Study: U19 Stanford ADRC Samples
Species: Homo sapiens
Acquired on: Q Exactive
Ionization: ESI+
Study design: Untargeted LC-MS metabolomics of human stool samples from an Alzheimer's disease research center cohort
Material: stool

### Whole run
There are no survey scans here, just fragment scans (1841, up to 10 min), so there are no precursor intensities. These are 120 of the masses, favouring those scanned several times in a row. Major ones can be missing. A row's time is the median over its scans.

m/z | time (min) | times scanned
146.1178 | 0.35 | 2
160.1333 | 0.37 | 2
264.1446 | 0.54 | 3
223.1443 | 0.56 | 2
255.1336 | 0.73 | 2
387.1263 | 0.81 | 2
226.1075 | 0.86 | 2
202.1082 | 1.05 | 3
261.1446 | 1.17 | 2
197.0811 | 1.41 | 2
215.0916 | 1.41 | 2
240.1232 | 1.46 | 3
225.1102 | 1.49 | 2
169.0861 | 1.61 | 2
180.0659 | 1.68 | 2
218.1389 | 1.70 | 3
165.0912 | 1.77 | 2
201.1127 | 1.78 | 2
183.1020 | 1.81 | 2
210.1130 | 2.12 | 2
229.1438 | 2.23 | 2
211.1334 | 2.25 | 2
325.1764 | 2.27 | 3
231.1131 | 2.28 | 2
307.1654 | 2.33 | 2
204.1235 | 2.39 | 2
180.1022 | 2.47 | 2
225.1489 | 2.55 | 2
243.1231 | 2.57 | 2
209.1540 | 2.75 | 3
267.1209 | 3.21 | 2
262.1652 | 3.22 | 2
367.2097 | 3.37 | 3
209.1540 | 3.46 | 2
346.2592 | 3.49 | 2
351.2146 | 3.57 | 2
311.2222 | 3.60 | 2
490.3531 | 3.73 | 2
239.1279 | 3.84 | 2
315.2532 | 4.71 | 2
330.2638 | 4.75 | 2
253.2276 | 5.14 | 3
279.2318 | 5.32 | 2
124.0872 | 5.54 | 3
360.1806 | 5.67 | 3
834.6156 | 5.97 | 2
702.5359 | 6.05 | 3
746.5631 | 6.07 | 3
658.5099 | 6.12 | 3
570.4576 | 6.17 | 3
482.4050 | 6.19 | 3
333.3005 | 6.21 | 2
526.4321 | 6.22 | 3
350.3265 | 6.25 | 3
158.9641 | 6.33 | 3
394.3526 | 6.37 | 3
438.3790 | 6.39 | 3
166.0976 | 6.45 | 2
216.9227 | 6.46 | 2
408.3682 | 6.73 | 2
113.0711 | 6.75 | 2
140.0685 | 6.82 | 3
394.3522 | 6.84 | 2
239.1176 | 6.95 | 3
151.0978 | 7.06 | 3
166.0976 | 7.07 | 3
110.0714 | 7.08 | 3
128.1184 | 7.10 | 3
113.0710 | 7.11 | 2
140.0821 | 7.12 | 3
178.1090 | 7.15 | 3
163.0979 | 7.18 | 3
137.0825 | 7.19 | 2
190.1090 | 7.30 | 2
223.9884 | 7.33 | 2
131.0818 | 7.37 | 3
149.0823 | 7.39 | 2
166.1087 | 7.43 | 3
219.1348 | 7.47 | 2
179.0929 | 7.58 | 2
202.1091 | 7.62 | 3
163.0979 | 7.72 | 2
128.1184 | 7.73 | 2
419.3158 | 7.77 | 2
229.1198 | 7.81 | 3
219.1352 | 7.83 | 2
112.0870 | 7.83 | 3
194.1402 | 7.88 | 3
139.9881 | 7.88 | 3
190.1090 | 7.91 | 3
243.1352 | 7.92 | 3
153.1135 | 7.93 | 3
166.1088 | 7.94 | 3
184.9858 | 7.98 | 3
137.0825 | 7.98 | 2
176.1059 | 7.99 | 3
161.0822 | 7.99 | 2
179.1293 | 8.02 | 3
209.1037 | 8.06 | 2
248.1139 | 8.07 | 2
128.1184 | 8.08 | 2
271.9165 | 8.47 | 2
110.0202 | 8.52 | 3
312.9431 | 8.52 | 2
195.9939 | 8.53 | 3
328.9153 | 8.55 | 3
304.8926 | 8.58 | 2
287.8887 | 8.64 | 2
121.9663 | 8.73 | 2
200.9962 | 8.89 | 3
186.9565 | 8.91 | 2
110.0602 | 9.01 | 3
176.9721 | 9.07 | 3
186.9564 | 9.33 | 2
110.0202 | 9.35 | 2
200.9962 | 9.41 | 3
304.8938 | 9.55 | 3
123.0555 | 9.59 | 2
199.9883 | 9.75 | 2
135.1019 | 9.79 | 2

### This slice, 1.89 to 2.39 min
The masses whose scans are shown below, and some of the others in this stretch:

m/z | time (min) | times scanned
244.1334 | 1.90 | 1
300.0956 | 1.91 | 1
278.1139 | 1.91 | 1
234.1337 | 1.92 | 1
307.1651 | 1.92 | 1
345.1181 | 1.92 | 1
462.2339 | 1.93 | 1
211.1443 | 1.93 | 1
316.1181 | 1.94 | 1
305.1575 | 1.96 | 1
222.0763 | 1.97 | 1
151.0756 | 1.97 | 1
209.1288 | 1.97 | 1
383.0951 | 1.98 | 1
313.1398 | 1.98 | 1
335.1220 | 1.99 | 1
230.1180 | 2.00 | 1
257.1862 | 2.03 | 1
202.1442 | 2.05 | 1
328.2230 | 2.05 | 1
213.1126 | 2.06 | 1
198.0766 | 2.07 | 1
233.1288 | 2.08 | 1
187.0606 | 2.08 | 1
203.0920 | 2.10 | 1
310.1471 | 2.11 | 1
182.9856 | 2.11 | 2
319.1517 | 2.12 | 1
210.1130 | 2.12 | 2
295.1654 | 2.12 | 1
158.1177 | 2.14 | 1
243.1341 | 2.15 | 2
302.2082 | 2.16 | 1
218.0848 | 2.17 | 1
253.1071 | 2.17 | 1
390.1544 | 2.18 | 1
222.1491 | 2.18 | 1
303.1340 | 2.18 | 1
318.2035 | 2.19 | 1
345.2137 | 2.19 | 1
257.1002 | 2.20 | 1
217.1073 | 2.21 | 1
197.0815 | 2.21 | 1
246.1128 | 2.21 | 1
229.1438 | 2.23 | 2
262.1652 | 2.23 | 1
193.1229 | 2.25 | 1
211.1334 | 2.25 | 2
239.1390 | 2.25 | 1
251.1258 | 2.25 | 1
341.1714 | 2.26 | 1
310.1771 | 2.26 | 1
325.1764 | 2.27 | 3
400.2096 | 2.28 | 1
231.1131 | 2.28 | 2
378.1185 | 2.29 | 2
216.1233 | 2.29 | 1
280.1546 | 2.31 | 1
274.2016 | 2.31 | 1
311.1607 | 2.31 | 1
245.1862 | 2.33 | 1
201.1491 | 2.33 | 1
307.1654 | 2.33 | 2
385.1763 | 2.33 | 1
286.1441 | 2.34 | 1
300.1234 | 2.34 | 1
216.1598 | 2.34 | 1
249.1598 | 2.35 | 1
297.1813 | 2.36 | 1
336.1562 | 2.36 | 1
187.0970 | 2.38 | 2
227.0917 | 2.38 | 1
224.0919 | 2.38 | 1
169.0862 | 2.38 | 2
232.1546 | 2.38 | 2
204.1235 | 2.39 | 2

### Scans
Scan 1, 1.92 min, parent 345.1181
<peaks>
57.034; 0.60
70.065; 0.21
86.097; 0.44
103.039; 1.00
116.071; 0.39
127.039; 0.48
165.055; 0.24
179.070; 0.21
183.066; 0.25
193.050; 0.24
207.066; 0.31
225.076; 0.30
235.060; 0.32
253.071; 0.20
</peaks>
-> Mass differences fit C6H10O5 to 183.066, C6H12O6 to 165.055. Low-mass fragments fit 127.039 C6H7O3+, 116.071 C5H10NO2+, 103.039 C4H7O3+, 86.097 C5H12N+, 70.065 C4H8N+, 57.034 C3H5O+. Possible markers: 86.097 (leucine or isoleucine immonium), 70.065 (proline immonium).

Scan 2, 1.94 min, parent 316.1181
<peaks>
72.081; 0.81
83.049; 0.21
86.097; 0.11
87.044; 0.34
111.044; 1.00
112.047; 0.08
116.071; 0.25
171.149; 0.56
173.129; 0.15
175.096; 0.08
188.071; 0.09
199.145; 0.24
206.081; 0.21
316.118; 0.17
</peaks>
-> Low-mass fragments fit 173.129 C8H17N2O2+, 171.149 C9H19N2O+, 116.071 C5H10NO2+, 111.044 C6H7O2+, 87.044 C4H7O2+, 86.097 C5H12N+, 83.049 C5H7O+, 72.081 C4H10N+.

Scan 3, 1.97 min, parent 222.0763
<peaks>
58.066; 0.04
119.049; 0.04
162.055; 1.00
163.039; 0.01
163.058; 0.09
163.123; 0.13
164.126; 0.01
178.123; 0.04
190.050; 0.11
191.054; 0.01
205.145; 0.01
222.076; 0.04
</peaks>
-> C11H12NO4+; most likely C11H11NO4 as [M+H]+. No structure assigned.
Annotated peaks:
- 162.055 = C9H8NO2+ (C2H4O2 lost)
- 190.050 = C10H8NO3+ (CH4O lost)
- 222.076 = C11H12NO4+ precursor

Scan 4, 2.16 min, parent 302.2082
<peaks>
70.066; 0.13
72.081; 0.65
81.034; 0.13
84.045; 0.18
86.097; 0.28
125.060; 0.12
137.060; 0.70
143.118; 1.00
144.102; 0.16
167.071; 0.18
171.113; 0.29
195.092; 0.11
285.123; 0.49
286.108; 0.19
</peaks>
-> C14H28N3O4+; most likely C14H27N3O4 as [M+H]+. No structure assigned.
Annotated peaks:
- 70.066 = C4H8N+
- 72.081 = C4H10N+
- 81.034 = C5H5O+
- 84.045 = C4H6NO+
- 86.097 = C5H12N+
- 125.060 = C7H9O2+
- 137.060 = C8H9O2+
- 143.118 = C7H15N2O+
- 144.102 = C7H14NO2+
- 171.113 = C8H15N2O2+
Candidates for C14H27N3O4 [M+H]+, with the chance of each:
- Ala-Val-Leu, CC(C)CC(NC(=O)C(NC(=O)C(C)N)C(C)C)C(=O)O, p=0.18
- Ala-Val-Ile, CCC(C)C(NC(=O)C(NC(=O)C(C)N)C(C)C)C(=O)O, p=0.09
- something else, p=0.73

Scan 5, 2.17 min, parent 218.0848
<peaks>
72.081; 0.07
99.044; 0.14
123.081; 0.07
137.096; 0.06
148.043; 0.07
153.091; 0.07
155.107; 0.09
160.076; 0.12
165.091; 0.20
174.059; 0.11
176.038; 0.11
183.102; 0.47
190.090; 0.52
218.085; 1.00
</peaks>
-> Mass differences fit CO to 190.090, C3H6 to 176.038. Low-mass fragments fit 155.107 C9H15O2+, 137.096 C9H13O+, 123.081 C8H11O+, 99.044 C5H7O2+, 72.081 C4H10N+.

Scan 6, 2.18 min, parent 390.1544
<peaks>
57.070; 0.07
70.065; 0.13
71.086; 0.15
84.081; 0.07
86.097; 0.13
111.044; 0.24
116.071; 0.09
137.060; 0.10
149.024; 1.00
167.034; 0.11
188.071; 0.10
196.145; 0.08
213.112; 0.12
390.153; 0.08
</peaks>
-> Tentative composition C20H24NO7+.
Annotated peaks:
- 57.070 = C4H9+
- 70.065 = C4H8N+
- 71.086 = C5H11+
- 84.081 = C5H10N+
- 86.097 = C5H12N+
- 111.044 = C6H7O2+
- 116.071 = C5H10NO2+
- 137.060 = C8H9O2+
- 149.024 = C8H5O3+
- 167.034 = C8H7O4+
- 188.071 = C11H10NO2+
- 213.112 = C11H17O4+
- 390.153 = C20H24NO7+ precursor

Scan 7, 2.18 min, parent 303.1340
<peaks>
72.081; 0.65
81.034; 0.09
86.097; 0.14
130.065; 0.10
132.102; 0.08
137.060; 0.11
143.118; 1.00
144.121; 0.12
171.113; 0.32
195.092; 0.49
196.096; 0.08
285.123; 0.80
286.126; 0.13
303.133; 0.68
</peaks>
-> Tentative composition C16H19N2O4+. This scan alone may not settle the call.
Annotated peaks:
- 72.081 = C4H10N+
- 81.034 = C5H5O+
- 86.097 = C5H12N+
- 130.065 = C9H8N+
- 132.102 = C6H14NO2+
- 137.060 = C8H9O2+
- 171.113 = C8H15N2O2+
- 195.092 = C13H11N2+
- 285.123 = C16H17N2O3+ (H2O lost)
- 303.133 = C16H19N2O4+ precursor
Candidates for C16H18N2O4 [M+H]+, with the chance of each:
- Aspergillspin B, OCC(O)C(O)CC(O)c1nccc2c1[nH]c1ccccc12, p=0.39
- something else, p=0.61

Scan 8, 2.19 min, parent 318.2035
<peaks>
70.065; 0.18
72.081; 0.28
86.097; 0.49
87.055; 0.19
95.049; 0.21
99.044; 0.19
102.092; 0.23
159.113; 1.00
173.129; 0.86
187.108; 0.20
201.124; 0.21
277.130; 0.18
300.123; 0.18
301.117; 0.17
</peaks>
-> C14H28N3O5+; most likely C14H27N3O5 as [M+H]+. No structure assigned. This scan alone may not settle the call.
Annotated peaks:
- 70.065 = C4H8N+
- 72.081 = C4H10N+
- 86.097 = C5H12N+
- 87.055 = C3H7N2O+
- 95.049 = C6H7O+
- 99.044 = C5H7O2+
- 102.092 = C5H12NO+
- 159.113 = C7H15N2O2+
- 173.129 = C8H17N2O2+
- 187.108 = C8H15N2O3+
- 201.124 = C9H17N2O3+
Candidates for C14H27N3O5 [M+H]+, with the chance of each:
- Ser-Val-Ile, CCC(C)C(NC(=O)C(NC(=O)C(N)CO)C(C)C)C(=O)O, p=0.10
- Ser-Val-Leu, CC(C)CC(NC(=O)C(NC(=O)C(N)CO)C(C)C)C(=O)O, p=0.04
- Ser-Leu-Val, CC(C)CC(NC(=O)C(N)CO)C(=O)NC(C(=O)O)C(C)C, p=0.03
- something else, p=0.83

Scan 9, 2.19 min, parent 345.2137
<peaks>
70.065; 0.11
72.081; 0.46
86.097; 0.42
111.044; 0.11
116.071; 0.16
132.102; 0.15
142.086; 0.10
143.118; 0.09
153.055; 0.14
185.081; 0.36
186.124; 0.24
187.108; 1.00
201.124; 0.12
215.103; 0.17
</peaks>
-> C15H29N4O5+; most likely C15H28N4O5 as [M+H]+. No structure assigned.
Annotated peaks:
- 70.065 = C4H8N+
- 72.081 = C4H10N+
- 86.097 = C5H12N+
- 111.044 = C6H7O2+
- 116.071 = C5H10NO2+
- 132.102 = C6H14NO2+
- 142.086 = C7H12NO2+
- 143.118 = C7H15N2O+
- 153.055 = C8H9O3+
- 185.081 = C9H13O4+
- 186.124 = C8H16N3O2+
- 187.108 = C8H15N2O3+
- 201.124 = C9H17N2O3+
- 215.103 = C9H15N2O4+
Candidates for C15H28N4O5 [M+H]+, with the chance of each:
- Val-Asn-Ile, CCC(C)C(NC(=O)C(CC(N)=O)NC(=O)C(N)C(C)C)C(=O)O, p=0.19
- Val-Asn-Leu, CC(C)CC(NC(=O)C(CC(N)=O)NC(=O)C(N)C(C)C)C(=O)O, p=0.05
- something else, p=0.76

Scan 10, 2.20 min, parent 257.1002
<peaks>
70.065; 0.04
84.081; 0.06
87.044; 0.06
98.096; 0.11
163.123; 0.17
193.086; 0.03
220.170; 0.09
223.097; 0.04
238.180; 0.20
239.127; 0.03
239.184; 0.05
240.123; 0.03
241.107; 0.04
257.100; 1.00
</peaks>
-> Low-mass fragments fit 98.096 C6H12N+, 87.044 C4H7O2+, 84.081 C5H10N+, 70.065 C4H8N+. Possible markers: 84.081 (lysine or pipecolate immonium), 70.065 (proline immonium).

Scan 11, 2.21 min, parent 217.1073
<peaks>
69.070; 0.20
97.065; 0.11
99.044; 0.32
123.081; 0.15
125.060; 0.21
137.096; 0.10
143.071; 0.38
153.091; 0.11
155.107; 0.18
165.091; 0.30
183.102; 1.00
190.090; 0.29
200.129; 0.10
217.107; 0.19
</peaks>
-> The ion is C10H17O5+.
Annotated peaks:
- 69.070 = C5H9+
- 97.065 = C6H9O+
- 99.044 = C5H7O2+
- 123.081 = C8H11O+ (C2H6O4 lost)
- 125.060 = C7H9O2+ (C3H8O3 lost)
- 137.096 = C9H13O+ (CH4O4 lost)
- 143.071 = C7H11O3+ (C3H6O2 lost)
- 153.091 = C9H13O2+ (CH2O2 + H2O lost)
- 155.107 = C9H15O2+ (CH2O3 lost)
- 217.107 = C10H17O5+ precursor

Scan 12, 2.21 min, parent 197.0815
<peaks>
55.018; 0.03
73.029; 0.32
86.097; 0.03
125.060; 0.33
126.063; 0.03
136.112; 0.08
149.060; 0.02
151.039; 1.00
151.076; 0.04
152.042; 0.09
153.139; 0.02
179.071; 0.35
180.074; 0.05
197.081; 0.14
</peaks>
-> [M+H]+ of C10H12O4; best candidate, uncertain: beta-Hydroxypropiovanillone, COc1cc(C(=O)CCO)ccc1O. Likely class: Organooxygen compounds.
Annotated peaks:
- 73.029 = C3H5O2+
- 125.060 = C7H9O2+ (C3H4O2 lost)
- 151.039 = C8H7O3+ (C2H6O lost)
- 151.076 = C9H11O2+ (CH2O2 lost)
- 179.071 = C10H11O3+ (H2O lost)
- 197.081 = C10H13O4+ precursor
Candidates for C10H12O4 [M+H]+, with the chance of each:
- beta-Hydroxypropiovanillone, COc1cc(C(=O)CCO)ccc1O, p=0.56
- 3-hydroxy-1-(3-hydroxy-4-methoxyphenyl)propan-1-one, COc1ccc(C(=O)CCO)cc1O, p=0.03
- something else, p=0.41

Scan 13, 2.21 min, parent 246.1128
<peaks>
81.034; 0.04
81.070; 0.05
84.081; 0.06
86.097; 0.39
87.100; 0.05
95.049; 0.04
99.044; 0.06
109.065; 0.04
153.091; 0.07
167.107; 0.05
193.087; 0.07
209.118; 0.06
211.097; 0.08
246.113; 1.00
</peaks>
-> Tentative composition C14H16NO3+. This scan alone may not settle the call.

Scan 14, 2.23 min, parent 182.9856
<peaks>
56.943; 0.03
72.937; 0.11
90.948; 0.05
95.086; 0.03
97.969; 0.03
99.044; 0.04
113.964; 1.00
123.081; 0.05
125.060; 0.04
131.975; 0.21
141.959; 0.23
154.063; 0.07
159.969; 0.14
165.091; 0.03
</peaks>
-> Reads as inorganic or metal-containing ion.

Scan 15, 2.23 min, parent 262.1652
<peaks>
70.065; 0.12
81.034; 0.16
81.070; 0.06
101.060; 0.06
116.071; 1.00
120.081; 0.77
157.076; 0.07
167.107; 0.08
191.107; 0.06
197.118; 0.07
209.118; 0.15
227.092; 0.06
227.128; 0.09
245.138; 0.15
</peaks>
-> Tentative composition C12H24NO5+.
Annotated peaks:
- 70.065 = C4H8N+
- 81.034 = C5H5O+
- 81.070 = C6H9+
- 101.060 = C5H9O2+
- 116.071 = C5H10NO2+
- 120.081 = C8H10N+
- 167.107 = C10H15O2+
- 191.107 = C12H15O2+
- 197.118 = C11H17O3+
- 209.118 = C12H17O3+ (2 H2O + NH3 lost)
- 227.128 = C12H19O4+ (H2O + NH3 lost)
- 245.138 = C12H21O5+ (NH3 lost)

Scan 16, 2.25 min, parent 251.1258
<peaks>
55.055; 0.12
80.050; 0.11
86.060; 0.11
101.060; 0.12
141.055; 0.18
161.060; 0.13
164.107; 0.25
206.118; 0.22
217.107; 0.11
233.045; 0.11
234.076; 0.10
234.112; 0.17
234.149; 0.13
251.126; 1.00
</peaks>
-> Low-mass fragments fit 141.055 C7H9O3+, 101.060 C5H9O2+, 86.060 C4H8NO+, 80.050 C5H6N+, 55.055 C4H7+.

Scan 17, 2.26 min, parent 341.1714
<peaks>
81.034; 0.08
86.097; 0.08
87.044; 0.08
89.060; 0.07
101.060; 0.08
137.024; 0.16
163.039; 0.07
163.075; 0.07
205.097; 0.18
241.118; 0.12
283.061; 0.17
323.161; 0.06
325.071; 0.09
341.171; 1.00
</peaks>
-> C16H25N2O6+; most likely C16H24N2O6 as [M+H]+. No structure assigned.
Annotated peaks:
- 81.034 = C5H5O+
- 86.097 = C5H12N+
- 87.044 = C4H7O2+
- 89.060 = C4H9O2+
- 101.060 = C5H9O2+
- 137.024 = C7H5O3+
- 163.039 = C9H7O3+
- 163.075 = C10H11O2+
- 205.097 = C11H13N2O2+
- 241.118 = C11H17N2O4+
- 323.161 = C16H23N2O5+ (H2O lost)
- 341.171 = C16H25N2O6+ precursor

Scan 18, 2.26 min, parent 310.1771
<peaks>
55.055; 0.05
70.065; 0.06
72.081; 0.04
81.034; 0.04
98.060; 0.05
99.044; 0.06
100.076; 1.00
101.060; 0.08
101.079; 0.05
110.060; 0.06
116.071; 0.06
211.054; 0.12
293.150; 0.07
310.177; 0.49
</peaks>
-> Tentative composition C15H24N3O4+.
Annotated peaks:
- 55.055 = C4H7+
- 70.065 = C4H8N+
- 81.034 = C5H5O+
- 98.060 = C5H8NO+
- 99.044 = C5H7O2+
- 100.076 = C5H10NO+
- 101.060 = C5H9O2+
- 110.060 = C6H8NO+
- 116.071 = C5H10NO2+
- 293.150 = C15H21N2O4+ (NH3 lost)
- 310.177 = C15H24N3O4+ precursor
Candidates, with the chance of each:
- 2-amino-4-methoxy-5-(3-morpholin-4-ylpropoxy)benzamide, COc1cc(N)c(C(N)=O)cc1OCCCN1CCOCC1 as [M+H]+, p=0.10
- 2-[(2-morpholin-4-ylacetyl)amino]-3-phenylpropanoic acid, O=C(CN1CCOCC1)NC(Cc1ccccc1)C(=O)O as [M+NH4]+, p=0.09
- something else, p=0.81

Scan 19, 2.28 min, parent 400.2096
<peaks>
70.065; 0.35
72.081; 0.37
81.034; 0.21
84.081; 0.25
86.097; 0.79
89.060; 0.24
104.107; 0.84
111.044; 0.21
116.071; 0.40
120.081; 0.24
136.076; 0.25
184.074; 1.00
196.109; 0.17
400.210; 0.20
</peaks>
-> C16H35NO8P+; most likely C16H34NO8P as [M+H]+. No structure assigned.
Annotated peaks:
- 70.065 = C4H8N+
- 72.081 = C4H10N+
- 81.034 = C5H5O+
- 84.081 = C5H10N+
- 86.097 = C5H12N+
- 89.060 = C4H9O2+
- 104.107 = C5H14NO+
- 111.044 = C6H7O2+
- 116.071 = C5H10NO2+
- 120.081 = C8H10N+
- 136.076 = C8H10NO+
- 184.074 = C5H15NO4P+
- 196.109 = C11H16O3+•
- 400.210 = C16H35NO8P+ precursor

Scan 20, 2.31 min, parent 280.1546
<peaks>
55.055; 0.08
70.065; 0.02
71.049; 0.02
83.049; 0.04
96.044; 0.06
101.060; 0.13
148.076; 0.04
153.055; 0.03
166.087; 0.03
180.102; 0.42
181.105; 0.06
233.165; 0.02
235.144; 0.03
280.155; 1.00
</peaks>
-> Tentative composition C15H22NO4+.
Annotated peaks:
- 55.055 = C4H7+
- 70.065 = C4H8N+
- 71.049 = C4H7O+
- 83.049 = C5H7O+
- 96.044 = C5H6NO+
- 101.060 = C5H9O2+
- 148.076 = C9H10NO+
- 153.055 = C8H9O3+
- 166.087 = C9H12NO2+
- 180.102 = C10H14NO2+
- 280.155 = C15H22NO4+ precursor

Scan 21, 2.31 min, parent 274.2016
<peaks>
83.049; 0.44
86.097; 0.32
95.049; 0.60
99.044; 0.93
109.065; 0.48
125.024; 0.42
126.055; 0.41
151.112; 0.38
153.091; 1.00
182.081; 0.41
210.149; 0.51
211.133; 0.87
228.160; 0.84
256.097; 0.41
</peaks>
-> Tentative composition C14H28NO4+. This scan alone may not settle the call.
Annotated peaks:
- 83.049 = C5H7O+
- 86.097 = C5H12N+
- 95.049 = C6H7O+
- 99.044 = C5H7O2+
- 109.065 = C7H9O+
- 125.024 = C6H5O3+
- 126.055 = C6H8NO2+
- 210.149 = C12H20NO2+
- 211.133 = C12H19O3+
- 228.160 = C12H22NO3+ (C2H6O lost)

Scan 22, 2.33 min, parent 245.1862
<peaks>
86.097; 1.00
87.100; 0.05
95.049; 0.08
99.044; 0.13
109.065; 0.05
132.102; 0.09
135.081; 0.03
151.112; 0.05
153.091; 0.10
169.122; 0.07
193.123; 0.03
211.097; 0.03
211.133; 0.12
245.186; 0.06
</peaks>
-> C12H25N2O3+; most likely C12H24N2O3 as [M+H]+. No structure assigned.
Annotated peaks:
- 86.097 = C5H12N+
- 95.049 = C6H7O+
- 99.044 = C5H7O2+
- 109.065 = C7H9O+
- 132.102 = C6H14NO2+
- 151.112 = C10H15O+
- 153.091 = C9H13O2+
- 169.122 = C10H17O2+ (C2H8N2O lost)
- 245.186 = C12H25N2O3+ precursor
Candidates for C12H24N2O3 [M+H]+, with the chance of each:
- H-Leu-Ile-OH, CCC(C)C(NC(=O)C(N)CC(C)C)C(=O)O, p=0.06
- Leucylleucine, CC(C)CC(N)C(=O)NC(CC(C)C)C(=O)O, p=0.05
- something else, p=0.89

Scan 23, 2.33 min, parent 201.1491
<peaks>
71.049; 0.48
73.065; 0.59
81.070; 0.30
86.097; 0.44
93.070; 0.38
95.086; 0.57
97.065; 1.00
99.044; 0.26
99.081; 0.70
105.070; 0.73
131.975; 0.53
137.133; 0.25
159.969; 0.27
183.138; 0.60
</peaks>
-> Mass differences fit H2O to 183.138, CH2O2 + H2O to 137.133. Low-mass fragments fit 137.133 C10H17+, 99.081 C6H11O+, 99.044 C5H7O2+, 97.065 C6H9O+, 95.086 C7H11+, 81.070 C6H9+, 73.065 C4H9O+, 71.049 C4H7O+.

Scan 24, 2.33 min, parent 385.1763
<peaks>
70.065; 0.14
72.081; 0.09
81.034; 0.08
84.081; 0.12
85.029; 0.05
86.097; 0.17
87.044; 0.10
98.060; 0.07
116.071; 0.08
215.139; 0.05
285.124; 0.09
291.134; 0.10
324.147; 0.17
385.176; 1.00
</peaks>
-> Tentative composition C21H25N2O5+.
Annotated peaks:
- 70.065 = C4H8N+
- 72.081 = C4H10N+
- 81.034 = C5H5O+
- 84.081 = C5H10N+
- 85.029 = C4H5O2+
- 86.097 = C5H12N+
- 87.044 = C4H7O2+
- 98.060 = C5H8NO+
- 116.071 = C5H10NO2+
- 215.139 = C10H19N2O3+
- 285.124 = C16H17N2O3+
- 291.134 = C15H19N2O4+ (C6H6O lost)
- 324.147 = C19H20N2O3+•
- 385.176 = C21H25N2O5+ precursor

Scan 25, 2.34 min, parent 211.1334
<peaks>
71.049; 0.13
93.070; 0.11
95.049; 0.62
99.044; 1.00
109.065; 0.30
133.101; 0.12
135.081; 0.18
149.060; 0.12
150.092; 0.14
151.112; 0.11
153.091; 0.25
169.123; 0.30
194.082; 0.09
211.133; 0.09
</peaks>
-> C12H19O3+; most likely C12H18O3 as [M+H]+. No structure assigned.
Annotated peaks:
- 71.049 = C4H7O+
- 93.070 = C7H9+
- 95.049 = C6H7O+
- 99.044 = C5H7O2+
- 109.065 = C7H9O+
- 133.101 = C10H13+ (C2H6O3 lost)
- 135.081 = C9H11O+ (C3H8O2 lost)
- 149.060 = C9H9O2+
- 151.112 = C10H15O+ (C2H4O2 lost)
- 153.091 = C9H13O2+ (C3H6O lost)
- 169.123 = C10H17O2+ (C2H2O lost)
- 211.133 = C12H19O3+ precursor

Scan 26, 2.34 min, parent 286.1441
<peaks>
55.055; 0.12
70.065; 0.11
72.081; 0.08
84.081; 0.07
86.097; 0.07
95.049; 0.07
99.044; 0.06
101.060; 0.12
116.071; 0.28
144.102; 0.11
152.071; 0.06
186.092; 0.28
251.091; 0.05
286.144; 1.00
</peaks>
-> C17H20NO3+; most likely C17H19NO3 as [M+H]+. No structure assigned.
Annotated peaks:
- 55.055 = C4H7+
- 70.065 = C4H8N+
- 72.081 = C4H10N+
- 84.081 = C5H10N+
- 86.097 = C5H12N+
- 95.049 = C6H7O+
- 99.044 = C5H7O2+
- 101.060 = C5H9O2+
- 116.071 = C5H10NO2+
- 144.102 = C7H14NO2+
- 152.071 = C8H10NO2+
- 186.092 = C12H12NO+
- 286.144 = C17H20NO3+ precursor

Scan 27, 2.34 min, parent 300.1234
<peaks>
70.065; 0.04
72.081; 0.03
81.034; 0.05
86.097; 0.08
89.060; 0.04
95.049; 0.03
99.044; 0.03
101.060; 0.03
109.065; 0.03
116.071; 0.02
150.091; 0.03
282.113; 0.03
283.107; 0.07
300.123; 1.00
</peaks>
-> Tentative composition C17H18NO4+.
Annotated peaks:
- 70.065 = C4H8N+
- 72.081 = C4H10N+
- 81.034 = C5H5O+
- 86.097 = C5H12N+
- 95.049 = C6H7O+
- 99.044 = C5H7O2+
- 101.060 = C5H9O2+
- 109.065 = C7H9O+
- 116.071 = C5H10NO2+
- 150.091 = C9H12NO+
- 282.113 = C17H16NO3+ (H2O lost)
- 300.123 = C17H18NO4+ precursor

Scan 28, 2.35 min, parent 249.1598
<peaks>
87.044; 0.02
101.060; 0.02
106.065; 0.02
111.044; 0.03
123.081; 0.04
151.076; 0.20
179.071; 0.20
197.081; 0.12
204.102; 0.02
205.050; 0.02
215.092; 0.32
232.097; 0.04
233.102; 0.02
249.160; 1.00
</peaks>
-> The ion is C14H21N2O2+. This scan alone may not settle the call.

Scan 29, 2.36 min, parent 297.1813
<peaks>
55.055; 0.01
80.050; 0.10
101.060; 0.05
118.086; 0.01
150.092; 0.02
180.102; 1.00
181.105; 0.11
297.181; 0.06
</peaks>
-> Tentative composition C15H25N2O4+. This scan alone may not settle the call.
Annotated peaks:
- 80.050 = C5H6N+
- 101.060 = C5H9O2+
- 180.102 = C10H14NO2+
- 297.181 = C15H25N2O4+ precursor

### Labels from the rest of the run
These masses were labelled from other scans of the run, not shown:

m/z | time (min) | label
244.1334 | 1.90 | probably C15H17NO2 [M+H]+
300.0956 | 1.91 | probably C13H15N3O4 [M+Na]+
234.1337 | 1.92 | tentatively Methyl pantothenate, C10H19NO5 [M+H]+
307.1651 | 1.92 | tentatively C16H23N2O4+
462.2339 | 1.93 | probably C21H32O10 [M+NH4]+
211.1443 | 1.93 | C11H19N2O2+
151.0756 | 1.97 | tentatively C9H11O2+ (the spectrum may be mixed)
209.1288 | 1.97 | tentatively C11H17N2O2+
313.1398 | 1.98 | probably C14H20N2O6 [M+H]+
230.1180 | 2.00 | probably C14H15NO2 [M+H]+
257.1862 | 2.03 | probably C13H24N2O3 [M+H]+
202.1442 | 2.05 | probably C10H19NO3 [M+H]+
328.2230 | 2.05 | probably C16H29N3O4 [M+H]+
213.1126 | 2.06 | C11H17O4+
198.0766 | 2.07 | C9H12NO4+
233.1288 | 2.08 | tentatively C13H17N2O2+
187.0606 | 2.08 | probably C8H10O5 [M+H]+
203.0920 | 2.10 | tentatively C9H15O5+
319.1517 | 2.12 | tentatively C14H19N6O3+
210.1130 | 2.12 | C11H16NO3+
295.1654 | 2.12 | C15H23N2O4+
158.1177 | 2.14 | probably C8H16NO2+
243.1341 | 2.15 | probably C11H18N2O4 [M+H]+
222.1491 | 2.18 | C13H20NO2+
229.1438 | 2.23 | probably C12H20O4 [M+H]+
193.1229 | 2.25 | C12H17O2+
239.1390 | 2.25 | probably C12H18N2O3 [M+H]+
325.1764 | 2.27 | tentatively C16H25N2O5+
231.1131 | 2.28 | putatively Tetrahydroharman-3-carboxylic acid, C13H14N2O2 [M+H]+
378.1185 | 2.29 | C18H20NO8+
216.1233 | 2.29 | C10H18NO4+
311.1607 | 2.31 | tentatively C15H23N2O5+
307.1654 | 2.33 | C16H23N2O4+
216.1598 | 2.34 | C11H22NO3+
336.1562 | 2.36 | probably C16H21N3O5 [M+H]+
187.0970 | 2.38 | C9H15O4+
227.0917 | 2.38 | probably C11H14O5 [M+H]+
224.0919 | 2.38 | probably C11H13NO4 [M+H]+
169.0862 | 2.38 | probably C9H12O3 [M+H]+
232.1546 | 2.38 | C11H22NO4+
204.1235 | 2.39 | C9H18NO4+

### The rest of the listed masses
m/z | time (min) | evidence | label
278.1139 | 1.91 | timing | probably [M+H]+ of the molecule that gives 300.0956 (C13H15N3O4)
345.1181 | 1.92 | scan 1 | unknown
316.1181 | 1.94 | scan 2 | unknown
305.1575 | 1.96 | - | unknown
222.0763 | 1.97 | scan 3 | probably C11H11NO4 [M+H]+
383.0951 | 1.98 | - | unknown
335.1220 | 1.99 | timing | probably [M+Na]+ of the molecule that gives 313.1398 (C14H20N2O6)
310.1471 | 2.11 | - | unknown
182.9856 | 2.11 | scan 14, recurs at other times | probably an inorganic or metal-containing ion (perhaps background, or a peak's tail)
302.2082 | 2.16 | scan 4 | probably C14H27N3O4 [M+H]+
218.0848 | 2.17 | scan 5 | unknown
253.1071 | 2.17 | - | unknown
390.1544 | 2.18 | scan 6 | tentatively C20H24NO7+
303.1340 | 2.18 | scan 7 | tentatively C16H19N2O4+
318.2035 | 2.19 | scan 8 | probably C14H27N3O5 [M+H]+
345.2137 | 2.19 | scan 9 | probably C15H28N4O5 [M+H]+
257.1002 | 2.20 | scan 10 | unknown
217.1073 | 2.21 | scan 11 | C10H17O5+
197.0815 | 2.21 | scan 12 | tentatively beta-Hydroxypropiovanillone, C10H12O4 [M+H]+
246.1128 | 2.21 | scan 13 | tentatively C14H16NO3+
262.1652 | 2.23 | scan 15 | tentatively C12H24NO5+
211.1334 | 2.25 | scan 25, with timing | probably [M+H-H2O]+ of the molecule that gives 229.1438 (C12H20O4)
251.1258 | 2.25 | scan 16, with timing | probably [M+Na]+ of the molecule that gives 229.1438 (C12H20O4)
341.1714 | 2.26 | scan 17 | probably C16H24N2O6 [M+H]+
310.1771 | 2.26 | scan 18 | tentatively C15H24N3O4+
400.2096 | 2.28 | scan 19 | probably C16H34NO8P [M+H]+
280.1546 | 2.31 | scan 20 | tentatively C15H22NO4+
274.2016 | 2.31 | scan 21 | tentatively C14H28NO4+
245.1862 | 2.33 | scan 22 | probably C12H24N2O3 [M+H]+
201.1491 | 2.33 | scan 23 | unknown
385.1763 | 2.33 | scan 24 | tentatively C21H25N2O5+
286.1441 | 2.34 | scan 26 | probably C17H19NO3 [M+H]+
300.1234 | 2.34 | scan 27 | tentatively C17H18NO4+
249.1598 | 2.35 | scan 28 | probably C14H21N2O2+
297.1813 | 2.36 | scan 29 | tentatively C15H25N2O4+

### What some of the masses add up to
- At 1.91 min, 2 masses probably come from one molecule, C13H15N3O4: 300.0956 [M+Na]+ and 278.1139 [M+H]+.
- At 1.98 min, 2 masses probably come from one molecule, C14H20N2O6: 313.1398 [M+H]+ and 335.1220 [M+Na]+.
- At 2.23 min, 3 masses probably come from one molecule, C12H20O4: 229.1438 [M+H]+, 251.1258 [M+Na]+ and 211.1334 [M+H-H2O]+.